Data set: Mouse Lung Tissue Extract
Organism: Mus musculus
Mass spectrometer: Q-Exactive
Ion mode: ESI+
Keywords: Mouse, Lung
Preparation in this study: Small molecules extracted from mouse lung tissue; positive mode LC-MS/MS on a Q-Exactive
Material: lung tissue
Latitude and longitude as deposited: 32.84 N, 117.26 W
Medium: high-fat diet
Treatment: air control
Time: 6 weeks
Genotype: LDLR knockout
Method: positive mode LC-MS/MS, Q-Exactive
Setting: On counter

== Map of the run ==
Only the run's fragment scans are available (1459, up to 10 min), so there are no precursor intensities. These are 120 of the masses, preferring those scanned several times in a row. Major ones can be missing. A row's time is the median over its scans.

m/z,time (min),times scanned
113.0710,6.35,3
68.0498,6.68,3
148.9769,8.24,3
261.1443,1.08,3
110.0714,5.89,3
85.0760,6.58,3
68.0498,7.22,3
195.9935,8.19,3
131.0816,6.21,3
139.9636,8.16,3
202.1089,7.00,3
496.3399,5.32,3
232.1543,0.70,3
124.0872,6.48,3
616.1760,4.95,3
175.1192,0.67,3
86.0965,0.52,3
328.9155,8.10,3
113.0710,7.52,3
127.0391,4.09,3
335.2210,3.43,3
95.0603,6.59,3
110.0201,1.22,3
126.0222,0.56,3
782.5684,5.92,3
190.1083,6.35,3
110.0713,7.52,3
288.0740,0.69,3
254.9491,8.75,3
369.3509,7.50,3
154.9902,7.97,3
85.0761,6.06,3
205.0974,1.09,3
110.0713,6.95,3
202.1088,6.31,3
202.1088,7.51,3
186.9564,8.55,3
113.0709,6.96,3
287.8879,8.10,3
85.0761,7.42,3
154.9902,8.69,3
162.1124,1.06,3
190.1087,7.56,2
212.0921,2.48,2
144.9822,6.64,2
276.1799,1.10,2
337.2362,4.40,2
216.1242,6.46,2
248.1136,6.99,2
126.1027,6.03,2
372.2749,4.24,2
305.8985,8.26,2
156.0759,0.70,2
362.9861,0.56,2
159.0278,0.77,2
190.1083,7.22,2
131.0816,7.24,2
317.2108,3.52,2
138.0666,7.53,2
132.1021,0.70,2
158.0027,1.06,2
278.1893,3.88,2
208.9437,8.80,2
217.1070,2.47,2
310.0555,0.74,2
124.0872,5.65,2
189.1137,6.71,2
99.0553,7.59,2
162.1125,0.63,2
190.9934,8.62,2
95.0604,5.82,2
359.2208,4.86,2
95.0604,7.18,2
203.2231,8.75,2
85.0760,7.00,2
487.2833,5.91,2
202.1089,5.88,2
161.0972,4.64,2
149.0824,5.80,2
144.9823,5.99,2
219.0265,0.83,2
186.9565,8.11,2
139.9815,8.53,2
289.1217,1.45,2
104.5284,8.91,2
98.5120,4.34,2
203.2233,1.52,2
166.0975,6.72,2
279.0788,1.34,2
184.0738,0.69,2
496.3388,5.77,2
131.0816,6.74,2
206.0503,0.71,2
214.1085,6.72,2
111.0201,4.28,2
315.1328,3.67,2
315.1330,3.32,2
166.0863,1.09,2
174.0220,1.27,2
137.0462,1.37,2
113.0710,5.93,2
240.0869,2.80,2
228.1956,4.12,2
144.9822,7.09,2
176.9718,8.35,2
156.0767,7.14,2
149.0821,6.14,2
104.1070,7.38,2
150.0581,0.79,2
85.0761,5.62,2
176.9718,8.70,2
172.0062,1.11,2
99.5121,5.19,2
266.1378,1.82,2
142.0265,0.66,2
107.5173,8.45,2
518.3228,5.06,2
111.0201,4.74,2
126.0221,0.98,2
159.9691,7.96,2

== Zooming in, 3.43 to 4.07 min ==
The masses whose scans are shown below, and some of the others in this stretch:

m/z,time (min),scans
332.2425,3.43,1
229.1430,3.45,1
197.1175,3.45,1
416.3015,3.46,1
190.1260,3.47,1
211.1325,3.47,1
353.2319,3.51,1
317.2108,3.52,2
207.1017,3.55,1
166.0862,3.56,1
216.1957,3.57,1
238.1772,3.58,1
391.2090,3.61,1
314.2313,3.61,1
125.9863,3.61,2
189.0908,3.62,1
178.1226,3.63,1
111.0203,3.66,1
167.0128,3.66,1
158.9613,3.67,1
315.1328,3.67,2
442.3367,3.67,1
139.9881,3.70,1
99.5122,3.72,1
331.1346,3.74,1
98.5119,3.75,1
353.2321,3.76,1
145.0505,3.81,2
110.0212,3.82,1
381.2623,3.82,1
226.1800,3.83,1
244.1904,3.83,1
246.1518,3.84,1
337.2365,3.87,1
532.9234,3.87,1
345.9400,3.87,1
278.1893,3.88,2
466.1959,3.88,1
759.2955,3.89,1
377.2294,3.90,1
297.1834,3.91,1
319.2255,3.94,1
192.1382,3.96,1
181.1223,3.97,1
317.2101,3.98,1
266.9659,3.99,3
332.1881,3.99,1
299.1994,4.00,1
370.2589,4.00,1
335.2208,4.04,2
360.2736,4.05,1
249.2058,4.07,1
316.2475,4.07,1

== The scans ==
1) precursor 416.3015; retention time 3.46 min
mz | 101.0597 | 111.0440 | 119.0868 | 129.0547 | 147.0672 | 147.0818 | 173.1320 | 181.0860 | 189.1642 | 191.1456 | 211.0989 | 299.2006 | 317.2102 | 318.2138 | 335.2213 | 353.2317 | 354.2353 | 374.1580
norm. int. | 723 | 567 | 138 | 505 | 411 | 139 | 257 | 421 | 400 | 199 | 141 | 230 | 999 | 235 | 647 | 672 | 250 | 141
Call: Tentative composition C22H42NO6+. Estimated probability 0.82.
Peaks: 101.0597 C5H9O2+; 111.0440 C6H7O2+; 119.0868 C9H11+; 129.0547 C6H9O3+; 147.0818 C10H11O+; 173.1320 C13H17+; 181.0860 C10H13O3+; 189.1642 C14H21+; 299.2006 C20H27O2+; 317.2102 C20H29O3+; 335.2213 C20H31O4+; 353.2317 C20H33O5+

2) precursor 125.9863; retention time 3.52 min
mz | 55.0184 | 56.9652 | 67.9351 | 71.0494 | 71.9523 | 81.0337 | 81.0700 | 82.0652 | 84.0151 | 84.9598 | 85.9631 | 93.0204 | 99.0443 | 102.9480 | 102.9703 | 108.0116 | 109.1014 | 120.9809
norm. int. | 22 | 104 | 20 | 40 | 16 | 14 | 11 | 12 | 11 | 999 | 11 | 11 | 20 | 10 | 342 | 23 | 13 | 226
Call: Reads as calcium adduct ion (CaC3H4NO2+). Estimated probability 0.65.

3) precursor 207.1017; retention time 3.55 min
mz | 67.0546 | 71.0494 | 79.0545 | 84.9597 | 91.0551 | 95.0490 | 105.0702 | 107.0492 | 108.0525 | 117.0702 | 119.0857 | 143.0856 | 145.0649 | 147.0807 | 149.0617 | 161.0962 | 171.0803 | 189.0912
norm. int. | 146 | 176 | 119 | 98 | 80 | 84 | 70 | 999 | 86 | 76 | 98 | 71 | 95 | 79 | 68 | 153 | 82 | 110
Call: The ion is C12H15O3+. Estimated probability 1.00.
Peaks: 67.0546 C5H7+; 71.0494 C4H7O+; 79.0545 C6H7+; 91.0551 C7H7+; 95.0490 C6H7O+; 105.0702 C8H9+; 107.0492 C7H7O+; 117.0702 C9H9+; 119.0857 C9H11+; 143.0856 C11H11+; 145.0649 C10H9O+; 147.0807 C10H11O+; 161.0962 C11H13O+; 171.0803 C12H11O+; 189.0912 C12H13O2+

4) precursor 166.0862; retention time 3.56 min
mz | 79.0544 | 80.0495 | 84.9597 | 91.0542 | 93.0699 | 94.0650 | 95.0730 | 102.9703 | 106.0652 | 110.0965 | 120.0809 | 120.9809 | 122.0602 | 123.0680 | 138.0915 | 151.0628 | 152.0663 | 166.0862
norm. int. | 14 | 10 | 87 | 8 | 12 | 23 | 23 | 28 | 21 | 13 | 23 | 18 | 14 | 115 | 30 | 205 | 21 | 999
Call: Likely formula C9H11NO2 ([M+H]+, ion C9H12NO2+). Estimated probability 0.77.
Peaks: 79.0544 C6H7+; 80.0495 C5H6N+; 93.0699 C7H9+; 94.0650 C6H8N+; 106.0652 C7H8N+; 110.0965 C7H12N+; 120.0809 C8H10N+; 122.0602 C7H8NO+; 123.0680 C7H9NO+•; 138.0915 C8H12NO+; 151.0628 C8H9NO2+•; 166.0862 precursor

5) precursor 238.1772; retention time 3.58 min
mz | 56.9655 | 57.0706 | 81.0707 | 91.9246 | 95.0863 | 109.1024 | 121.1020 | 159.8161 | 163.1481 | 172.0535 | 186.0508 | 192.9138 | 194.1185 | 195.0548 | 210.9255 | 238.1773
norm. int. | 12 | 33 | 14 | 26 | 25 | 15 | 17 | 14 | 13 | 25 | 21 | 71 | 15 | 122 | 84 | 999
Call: The ion is C12H25NNaO2+. This ion alone may not settle the call.

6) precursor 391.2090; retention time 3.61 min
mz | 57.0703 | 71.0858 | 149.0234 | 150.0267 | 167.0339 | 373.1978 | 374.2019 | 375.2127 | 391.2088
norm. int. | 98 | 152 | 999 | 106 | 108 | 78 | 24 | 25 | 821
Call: By mass alone: 71.0858 C5H11+, 57.0703 C4H9+. No confident formula. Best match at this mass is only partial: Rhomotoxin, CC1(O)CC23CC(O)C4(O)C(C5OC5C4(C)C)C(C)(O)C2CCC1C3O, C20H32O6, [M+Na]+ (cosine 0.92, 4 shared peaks).

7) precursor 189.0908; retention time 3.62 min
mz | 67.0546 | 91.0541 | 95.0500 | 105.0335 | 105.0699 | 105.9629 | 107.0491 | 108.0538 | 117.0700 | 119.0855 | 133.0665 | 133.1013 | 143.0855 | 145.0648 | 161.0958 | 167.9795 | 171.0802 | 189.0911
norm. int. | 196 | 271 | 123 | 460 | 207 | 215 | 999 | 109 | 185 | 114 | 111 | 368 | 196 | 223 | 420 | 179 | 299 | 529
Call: The ion is C12H13O2+. Estimated probability 0.99.
Peaks: 67.0546 C5H7+; 91.0541 C7H7+; 95.0500 C6H7O+; 105.0335 C7H5O+; 105.0699 C8H9+; 107.0491 C7H7O+; 117.0700 C9H9+; 119.0855 C9H11+; 133.1013 C10H13+; 143.0855 C11H11+; 145.0648 C10H9O+; 161.0958 C11H13O+; 171.0802 C12H11O+; 189.0911 precursor

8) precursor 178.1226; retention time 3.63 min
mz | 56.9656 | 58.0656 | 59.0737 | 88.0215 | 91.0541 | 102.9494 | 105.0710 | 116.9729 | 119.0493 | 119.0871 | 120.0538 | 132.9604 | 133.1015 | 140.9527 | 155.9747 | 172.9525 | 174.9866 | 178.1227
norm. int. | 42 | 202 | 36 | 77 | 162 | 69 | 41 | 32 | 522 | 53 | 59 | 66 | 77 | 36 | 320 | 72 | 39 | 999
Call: Likely formula C11H16NO ([M]+, ion C11H16NO+). Estimated probability 0.83.
Peaks: 58.0656 C3H8N+; 91.0541 C7H7+; 105.0710 C8H9+; 119.0493 C8H7O+; 133.1015 C10H13+; 178.1227 precursor
Chance of each structure for C11H16NO [M]+: 15% trimethyl(phenacyl)azanium, C[N+](C)(C)CC(=O)c1ccccc1; 13% (2-formylphenyl)methyl-trimethylazanium, C[N+](C)(C)Cc1ccccc1C=O; 4% (4-formylphenyl)methyl-trimethylazanium, C[N+](C)(C)Cc1ccc(C=O)cc1; 68% other

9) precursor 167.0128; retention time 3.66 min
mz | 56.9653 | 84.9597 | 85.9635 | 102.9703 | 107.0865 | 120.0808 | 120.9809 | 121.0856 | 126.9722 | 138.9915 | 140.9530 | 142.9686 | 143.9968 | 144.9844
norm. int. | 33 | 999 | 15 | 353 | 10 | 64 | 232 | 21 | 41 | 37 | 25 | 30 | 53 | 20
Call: Likely inorganic or metal-containing ion. Estimated probability 0.80.

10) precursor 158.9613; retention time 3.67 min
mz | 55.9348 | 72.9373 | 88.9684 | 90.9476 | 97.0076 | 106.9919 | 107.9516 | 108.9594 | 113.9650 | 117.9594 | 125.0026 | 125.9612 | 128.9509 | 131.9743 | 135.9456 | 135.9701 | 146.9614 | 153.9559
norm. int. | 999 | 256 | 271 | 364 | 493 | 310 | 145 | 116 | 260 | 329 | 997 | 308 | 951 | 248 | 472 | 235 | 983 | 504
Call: Likely salt cluster ion. Estimated probability 0.80.

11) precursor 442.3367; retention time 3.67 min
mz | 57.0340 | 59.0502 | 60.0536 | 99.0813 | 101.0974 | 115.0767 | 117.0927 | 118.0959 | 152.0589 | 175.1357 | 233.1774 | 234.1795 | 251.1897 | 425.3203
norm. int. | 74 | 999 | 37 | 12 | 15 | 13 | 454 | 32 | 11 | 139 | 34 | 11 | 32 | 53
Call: Likely PPG (7), CC(O)COC(C)COC(C)COC(C)COC(C)COC(C)COC(C)CO (C21H44O8, [M+NH4]+). Estimated probability 0.86. Class: Organooxygen compounds.
Peaks: 57.0340 C3H5O+; 59.0502 C3H7O+; 175.1357 C12H17N+•
Chance of each structure for C21H44O8 [M+NH4]+: 86% PPG (7), CC(O)COC(C)COC(C)COC(C)COC(C)COC(C)COC(C)CO; 3% CC(O)COCC(C)OCC(C)OCC(C)OCC(C)OCC(C)OCC(C)O; 11% other

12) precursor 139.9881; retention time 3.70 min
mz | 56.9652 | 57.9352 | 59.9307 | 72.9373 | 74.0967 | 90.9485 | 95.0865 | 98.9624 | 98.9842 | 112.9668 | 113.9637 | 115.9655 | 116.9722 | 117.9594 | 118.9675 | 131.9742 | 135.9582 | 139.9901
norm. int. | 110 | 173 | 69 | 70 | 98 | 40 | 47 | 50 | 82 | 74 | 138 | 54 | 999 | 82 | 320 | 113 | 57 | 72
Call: Likely inorganic or metal-containing ion. Estimated probability 0.80.

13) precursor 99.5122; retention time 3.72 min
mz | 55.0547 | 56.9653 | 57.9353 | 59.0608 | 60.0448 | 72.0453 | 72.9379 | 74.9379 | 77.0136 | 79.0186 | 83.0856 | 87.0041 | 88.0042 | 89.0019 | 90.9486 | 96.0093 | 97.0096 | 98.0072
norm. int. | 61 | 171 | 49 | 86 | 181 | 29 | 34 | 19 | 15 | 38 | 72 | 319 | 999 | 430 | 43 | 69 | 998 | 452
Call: No confident formula. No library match.

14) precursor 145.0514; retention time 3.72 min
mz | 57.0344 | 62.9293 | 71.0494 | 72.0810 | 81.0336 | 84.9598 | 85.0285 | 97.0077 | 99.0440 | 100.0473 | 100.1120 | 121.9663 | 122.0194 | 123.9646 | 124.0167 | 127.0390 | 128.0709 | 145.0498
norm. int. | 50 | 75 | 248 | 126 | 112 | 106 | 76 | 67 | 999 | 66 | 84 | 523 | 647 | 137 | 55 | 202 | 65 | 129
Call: The ion is C6H9O4+. Estimated probability 0.92.
Peaks: 57.0344 C3H5O+; 71.0494 C4H7O+; 81.0336 C5H5O+; 85.0285 C4H5O2+; 99.0440 C5H7O2+; 127.0390 C6H7O3+; 145.0498 precursor

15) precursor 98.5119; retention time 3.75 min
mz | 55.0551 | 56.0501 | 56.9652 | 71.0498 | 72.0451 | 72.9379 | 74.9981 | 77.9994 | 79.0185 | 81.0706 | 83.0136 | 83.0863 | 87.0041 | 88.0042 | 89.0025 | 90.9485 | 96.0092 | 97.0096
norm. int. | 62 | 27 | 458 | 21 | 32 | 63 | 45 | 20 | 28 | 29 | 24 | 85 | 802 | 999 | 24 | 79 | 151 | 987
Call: No confident formula. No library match.

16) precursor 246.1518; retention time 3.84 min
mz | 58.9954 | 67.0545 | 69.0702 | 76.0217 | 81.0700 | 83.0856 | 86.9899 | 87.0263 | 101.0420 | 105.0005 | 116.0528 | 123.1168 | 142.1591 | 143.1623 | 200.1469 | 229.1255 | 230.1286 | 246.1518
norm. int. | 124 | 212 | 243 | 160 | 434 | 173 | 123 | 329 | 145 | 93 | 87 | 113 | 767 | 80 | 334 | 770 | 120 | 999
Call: Likely 2-octyl-1,3-thiazolidine-4-carboxylic acid, CCCCCCCCC1NC(C(=O)O)CS1 (C12H23NO2S, [M+H]+). Estimated probability 0.70.
Peaks: 58.9954 C2H3S+; 67.0545 C5H7+; 69.0702 C5H9+; 76.0217 C2H6NS+; 81.0700 C6H9+; 83.0856 C6H11+; 86.9899 C3H3OS+; 87.0263 C4H7S+; 101.0420 C5H9S+; 105.0005 C3H5O2S+; 116.0528 C5H10NS+; 123.1168 C9H15+; 142.1591 C9H20N+; 200.1469 C11H22NS+; 229.1255 C12H21O2S+; 246.1518 precursor
Chance of each structure for C12H23NO2S [M+H]+: 70% 2-octyl-1,3-thiazolidine-4-carboxylic acid, CCCCCCCCC1NC(C(=O)O)CS1; 30% other

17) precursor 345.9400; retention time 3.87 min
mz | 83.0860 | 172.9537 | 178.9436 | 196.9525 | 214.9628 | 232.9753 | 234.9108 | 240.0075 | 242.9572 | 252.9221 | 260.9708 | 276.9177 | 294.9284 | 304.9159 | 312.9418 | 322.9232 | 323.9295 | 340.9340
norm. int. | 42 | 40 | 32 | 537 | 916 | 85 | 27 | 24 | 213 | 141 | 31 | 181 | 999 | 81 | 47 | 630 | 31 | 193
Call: Likely inorganic or metal-containing ion. Estimated probability 0.80.

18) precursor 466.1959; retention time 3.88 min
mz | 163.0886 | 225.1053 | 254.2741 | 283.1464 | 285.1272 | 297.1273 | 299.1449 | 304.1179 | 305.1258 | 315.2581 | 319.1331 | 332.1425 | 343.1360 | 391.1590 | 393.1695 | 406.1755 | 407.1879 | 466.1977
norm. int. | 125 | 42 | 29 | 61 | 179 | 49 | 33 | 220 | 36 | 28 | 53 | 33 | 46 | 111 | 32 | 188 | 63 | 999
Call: Likely formula C25H27N3O6 ([M+H]+, ion C25H28N3O6+). Estimated probability 0.93.
Peaks: 285.1272 C21H17O+; 297.1273 C22H17O+; 299.1449 C22H19O+; 304.1179 C16H18NO5+; 305.1258 C16H19NO5+•; 319.1331 C21H19O3+; 332.1425 C22H20O3+•; 393.1695 C24H25O5+; 406.1755 C23H24N3O4+; 466.1977 precursor
Chance of each structure for C25H27N3O6 [M+H]+: 29% Uroerythrin, C=CC1=C(C)C(=O)N=C1C=c1[nH]c(=Cc2[nH]c(O)c(C)c2CCC(=O)O)c(CCC(=O)O)c1C; 25% C=CC1=C(C)C(=Cc2[nH]c(C=C3NC(=O)C(C)=C3CCC(=O)O)c(CCC(=O)O)c2C)NC1=O; 46% other

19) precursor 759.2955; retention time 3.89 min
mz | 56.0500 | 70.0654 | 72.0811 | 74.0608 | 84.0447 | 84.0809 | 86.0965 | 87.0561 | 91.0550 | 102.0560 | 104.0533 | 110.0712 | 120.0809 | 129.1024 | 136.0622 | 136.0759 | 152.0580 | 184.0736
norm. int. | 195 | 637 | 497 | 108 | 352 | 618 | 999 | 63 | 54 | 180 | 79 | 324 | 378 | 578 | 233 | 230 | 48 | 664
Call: By mass alone: 120.0809 C8H10N+, 102.0560 C4H8NO2+, 91.0550 C7H7+, 87.0561 C3H7N2O+, 86.0965 C5H12N+, 84.0809 C5H10N+, 84.0447 C4H6NO+, 74.0608 C3H8NO+, 72.0811 C4H10N+, 70.0654 C4H8N+, 56.0500 C3H6N+. Commonly read as 120.0809 (phenylalanine immonium), 84.0809 (lysine or pipecolate immonium), 84.0447 (glutamate or glutamine fragment), though other structures fit. No confident formula. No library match.

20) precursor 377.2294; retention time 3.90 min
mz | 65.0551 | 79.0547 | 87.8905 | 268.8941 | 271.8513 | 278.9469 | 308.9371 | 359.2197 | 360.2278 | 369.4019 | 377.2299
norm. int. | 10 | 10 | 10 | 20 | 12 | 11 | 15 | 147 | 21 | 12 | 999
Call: Likely formula C20H34O5 ([M+Na]+, ion C20H34NaO5+). Estimated probability 0.77.
Peaks: 79.0547 C6H7+; 359.2197 C20H32NaO4+; 360.2278 C20H33NaO4+•; 377.2299 precursor

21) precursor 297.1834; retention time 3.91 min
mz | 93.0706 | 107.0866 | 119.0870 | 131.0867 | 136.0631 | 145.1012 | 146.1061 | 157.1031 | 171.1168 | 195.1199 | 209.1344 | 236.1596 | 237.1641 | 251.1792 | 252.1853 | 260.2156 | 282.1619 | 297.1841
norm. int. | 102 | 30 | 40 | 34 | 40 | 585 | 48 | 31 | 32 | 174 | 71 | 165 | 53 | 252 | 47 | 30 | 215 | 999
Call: The ion is C20H25O2+. Estimated probability 1.00.
Peaks: 93.0706 C7H9+; 107.0866 C8H11+; 131.0867 C10H11+; 145.1012 C11H13+; 171.1168 C13H15+; 251.1792 C19H23+; 282.1619 C19H22O2+•; 297.1841 precursor

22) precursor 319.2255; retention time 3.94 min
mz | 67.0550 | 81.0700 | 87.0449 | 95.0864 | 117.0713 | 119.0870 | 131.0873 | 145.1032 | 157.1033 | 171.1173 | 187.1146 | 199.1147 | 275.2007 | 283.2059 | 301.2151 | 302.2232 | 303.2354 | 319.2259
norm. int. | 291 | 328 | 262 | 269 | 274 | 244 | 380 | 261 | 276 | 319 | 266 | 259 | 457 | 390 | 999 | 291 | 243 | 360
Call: Likely formula C20H30O3 ([M+H]+, ion C20H31O3+). Estimated probability 0.94.
Peaks: 67.0550 C5H7+; 81.0700 C6H9+; 87.0449 C4H7O2+; 95.0864 C7H11+; 171.1173 C13H15+; 275.2007 C18H27O2+; 283.2059 C20H27O+; 301.2151 C20H29O2+; 302.2232 C20H30O2+•; 319.2259 precursor

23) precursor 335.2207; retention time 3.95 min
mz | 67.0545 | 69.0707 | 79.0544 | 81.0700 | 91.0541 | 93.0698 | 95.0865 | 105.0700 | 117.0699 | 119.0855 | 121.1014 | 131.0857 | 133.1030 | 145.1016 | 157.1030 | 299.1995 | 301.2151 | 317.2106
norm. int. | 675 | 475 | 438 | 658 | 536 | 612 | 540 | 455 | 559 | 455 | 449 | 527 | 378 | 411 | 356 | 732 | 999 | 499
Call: The ion is C20H31O4+. A better scan would help confirm this. Estimated probability 0.96.
Peaks: 67.0545 C5H7+; 69.0707 C5H9+; 79.0544 C6H7+; 81.0700 C6H9+; 91.0541 C7H7+; 93.0698 C7H9+; 95.0865 C7H11+; 105.0700 C8H9+; 117.0699 C9H9+; 119.0855 C9H11+; 121.1014 C9H13+; 131.0857 C10H11+; 145.1016 C11H13+; 299.1995 C20H27O2+; 317.2106 C20H29O3+

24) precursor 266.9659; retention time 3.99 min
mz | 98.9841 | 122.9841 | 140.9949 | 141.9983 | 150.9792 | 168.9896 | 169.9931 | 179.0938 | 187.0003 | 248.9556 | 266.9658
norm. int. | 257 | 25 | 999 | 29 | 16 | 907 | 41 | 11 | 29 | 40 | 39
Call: Likely 2,3-Bisphosphoglyceric acid, O=C(O)C(COP(=O)(O)O)OP(=O)(O)O (C3H8O10P2, [M+H]+). Estimated probability 0.77.
Peaks: 98.9841 H4O4P+; 140.9949 C2H6O5P+; 168.9896 C3H6O6P+; 248.9556 C3H7O9P2+; 266.9658 precursor
Chance of each structure for C3H8O10P2 [M+H]+: 77% 2,3-Bisphosphoglyceric acid, O=C(O)C(COP(=O)(O)O)OP(=O)(O)O; 9% 1,3-Bisphosphoglyceric acid, O=C(OP(=O)(O)O)C(O)COP(=O)(O)O; 3% (1,2-dihydroxy-3-oxo-3-phosphonooxypropyl)phosphonic acid, O=C(OP(=O)(O)O)C(O)C(O)P(=O)(O)O; 11% other

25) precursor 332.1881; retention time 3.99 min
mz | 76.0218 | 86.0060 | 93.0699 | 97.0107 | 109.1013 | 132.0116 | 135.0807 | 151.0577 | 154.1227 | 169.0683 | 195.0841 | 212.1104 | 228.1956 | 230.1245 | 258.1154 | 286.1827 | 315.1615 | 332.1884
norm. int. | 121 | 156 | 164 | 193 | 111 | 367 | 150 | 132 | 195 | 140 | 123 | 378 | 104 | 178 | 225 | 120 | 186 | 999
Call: Likely formula C16H29NO4S ([M+H]+, ion C16H30NO4S+). Estimated probability 0.83. Class: Carboxylic acids and derivatives.
Peaks: 76.0218 C2H6NS+; 86.0060 C3H4NS+; 93.0699 C7H9+; 97.0107 C5H5S+; 109.1013 C8H13+; 132.0116 C4H6NO2S+; 135.0807 C9H11O+; 151.0577 C9H11S+; 154.1227 C9H16NO+; 169.0683 C9H13OS+; 212.1104 C11H18NOS+; 228.1956 C13H26NO2+; 258.1154 C12H20NO3S+; 286.1827 C15H28NO2S+; 315.1615 C16H27O4S+; 332.1884 precursor
Chance of each structure for C16H29NO4S [M+H]+: 15% CCCCOC(=O)CCCCCCCC1NC(C(=O)O)CS1 (in silico); 85% other

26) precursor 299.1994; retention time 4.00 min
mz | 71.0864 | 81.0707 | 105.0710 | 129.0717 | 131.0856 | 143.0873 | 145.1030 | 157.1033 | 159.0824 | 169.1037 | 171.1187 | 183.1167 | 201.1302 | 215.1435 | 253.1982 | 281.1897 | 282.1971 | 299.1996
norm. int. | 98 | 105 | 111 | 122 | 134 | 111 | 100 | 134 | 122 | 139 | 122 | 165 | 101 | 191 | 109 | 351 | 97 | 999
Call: The ion is C20H27O2+. A better scan would help confirm this.

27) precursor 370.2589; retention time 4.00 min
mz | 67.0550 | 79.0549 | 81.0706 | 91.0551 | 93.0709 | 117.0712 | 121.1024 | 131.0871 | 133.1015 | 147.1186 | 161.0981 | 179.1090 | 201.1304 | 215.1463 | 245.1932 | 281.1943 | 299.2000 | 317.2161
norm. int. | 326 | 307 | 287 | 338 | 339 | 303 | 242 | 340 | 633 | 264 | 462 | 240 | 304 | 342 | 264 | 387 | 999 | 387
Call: The ion is C20H36NO5+. A better scan would help confirm this.

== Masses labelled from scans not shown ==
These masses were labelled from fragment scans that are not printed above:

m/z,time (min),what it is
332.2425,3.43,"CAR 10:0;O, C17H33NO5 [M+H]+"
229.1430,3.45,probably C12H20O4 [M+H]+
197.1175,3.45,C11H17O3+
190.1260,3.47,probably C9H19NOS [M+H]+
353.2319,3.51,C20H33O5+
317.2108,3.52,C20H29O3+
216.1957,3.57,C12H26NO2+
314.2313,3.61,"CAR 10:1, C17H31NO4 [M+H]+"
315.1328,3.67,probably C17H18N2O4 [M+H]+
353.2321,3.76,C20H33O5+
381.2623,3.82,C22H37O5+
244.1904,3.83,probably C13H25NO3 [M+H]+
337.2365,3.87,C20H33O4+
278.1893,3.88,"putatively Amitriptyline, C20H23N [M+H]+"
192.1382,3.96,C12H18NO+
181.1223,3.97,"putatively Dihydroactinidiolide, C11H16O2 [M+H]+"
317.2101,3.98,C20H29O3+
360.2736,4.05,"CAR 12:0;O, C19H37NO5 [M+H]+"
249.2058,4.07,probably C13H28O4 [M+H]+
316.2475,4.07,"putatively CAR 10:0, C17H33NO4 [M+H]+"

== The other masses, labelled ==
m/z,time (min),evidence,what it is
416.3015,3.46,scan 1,tentatively C22H42NO6+
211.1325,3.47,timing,probably [M+H-H2O]+ of the molecule that gives 229.1430 (C12H20O4)
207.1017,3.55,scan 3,C12H15O3+
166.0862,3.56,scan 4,probably C9H11NO2 [M+H]+
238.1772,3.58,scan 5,probably C12H25NNaO2+
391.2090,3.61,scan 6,unknown
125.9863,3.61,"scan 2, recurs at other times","probably a calcium adduct ion (perhaps background, or a peak's tail)"
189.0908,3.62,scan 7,C12H13O2+
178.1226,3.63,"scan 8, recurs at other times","probably C11H16NO [M]+ (perhaps background, or a peak's tail)"
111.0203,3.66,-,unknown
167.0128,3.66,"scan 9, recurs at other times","probably an inorganic or metal-containing ion (perhaps background, or a peak's tail)"
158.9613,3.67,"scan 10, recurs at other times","probably a salt cluster ion (perhaps background, or a peak's tail)"
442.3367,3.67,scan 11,"likely PPG (7), C21H44O8 [M+NH4]+, usually a lab contaminant"
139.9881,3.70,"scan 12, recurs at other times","probably an inorganic or metal-containing ion (perhaps background, or a peak's tail)"
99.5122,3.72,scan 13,unknown
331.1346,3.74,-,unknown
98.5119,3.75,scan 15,unknown
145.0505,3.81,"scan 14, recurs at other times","C6H9O4+ (perhaps background, or a peak's tail)"
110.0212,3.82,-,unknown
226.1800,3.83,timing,probably [M+H-H2O]+ of the molecule that gives 244.1904 (C13H25NO3)
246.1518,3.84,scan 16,"likely 2-octyl-1,3-thiazolidine-4-carboxylic acid, C12H23NO2S [M+H]+"
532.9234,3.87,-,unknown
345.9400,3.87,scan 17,probably an inorganic or metal-containing ion
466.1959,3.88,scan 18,probably C25H27N3O6 [M+H]+
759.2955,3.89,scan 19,unknown
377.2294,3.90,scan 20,probably C20H34O5 [M+Na]+
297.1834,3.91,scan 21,C20H25O2+
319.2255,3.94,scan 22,probably C20H30O3 [M+H]+
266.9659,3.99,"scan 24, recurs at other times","likely 2,3-Bisphosphoglyceric acid, C3H8O10P2 [M+H]+ (perhaps background, or a peak's tail)"
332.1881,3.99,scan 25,probably C16H29NO4S [M+H]+
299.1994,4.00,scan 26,probably C20H27O2+
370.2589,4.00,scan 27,probably C20H36NO5+
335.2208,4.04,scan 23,probably C20H31O4+

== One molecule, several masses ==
- At 3.45 min, 2 masses probably come from one molecule, C12H20O4: 229.1430 [M+H]+ and 211.1325 [M+H-H2O]+.
- At 3.83 min, 2 masses probably come from one molecule, C13H25NO3: 244.1904 [M+H]+ and 226.1800 [M+H-H2O]+.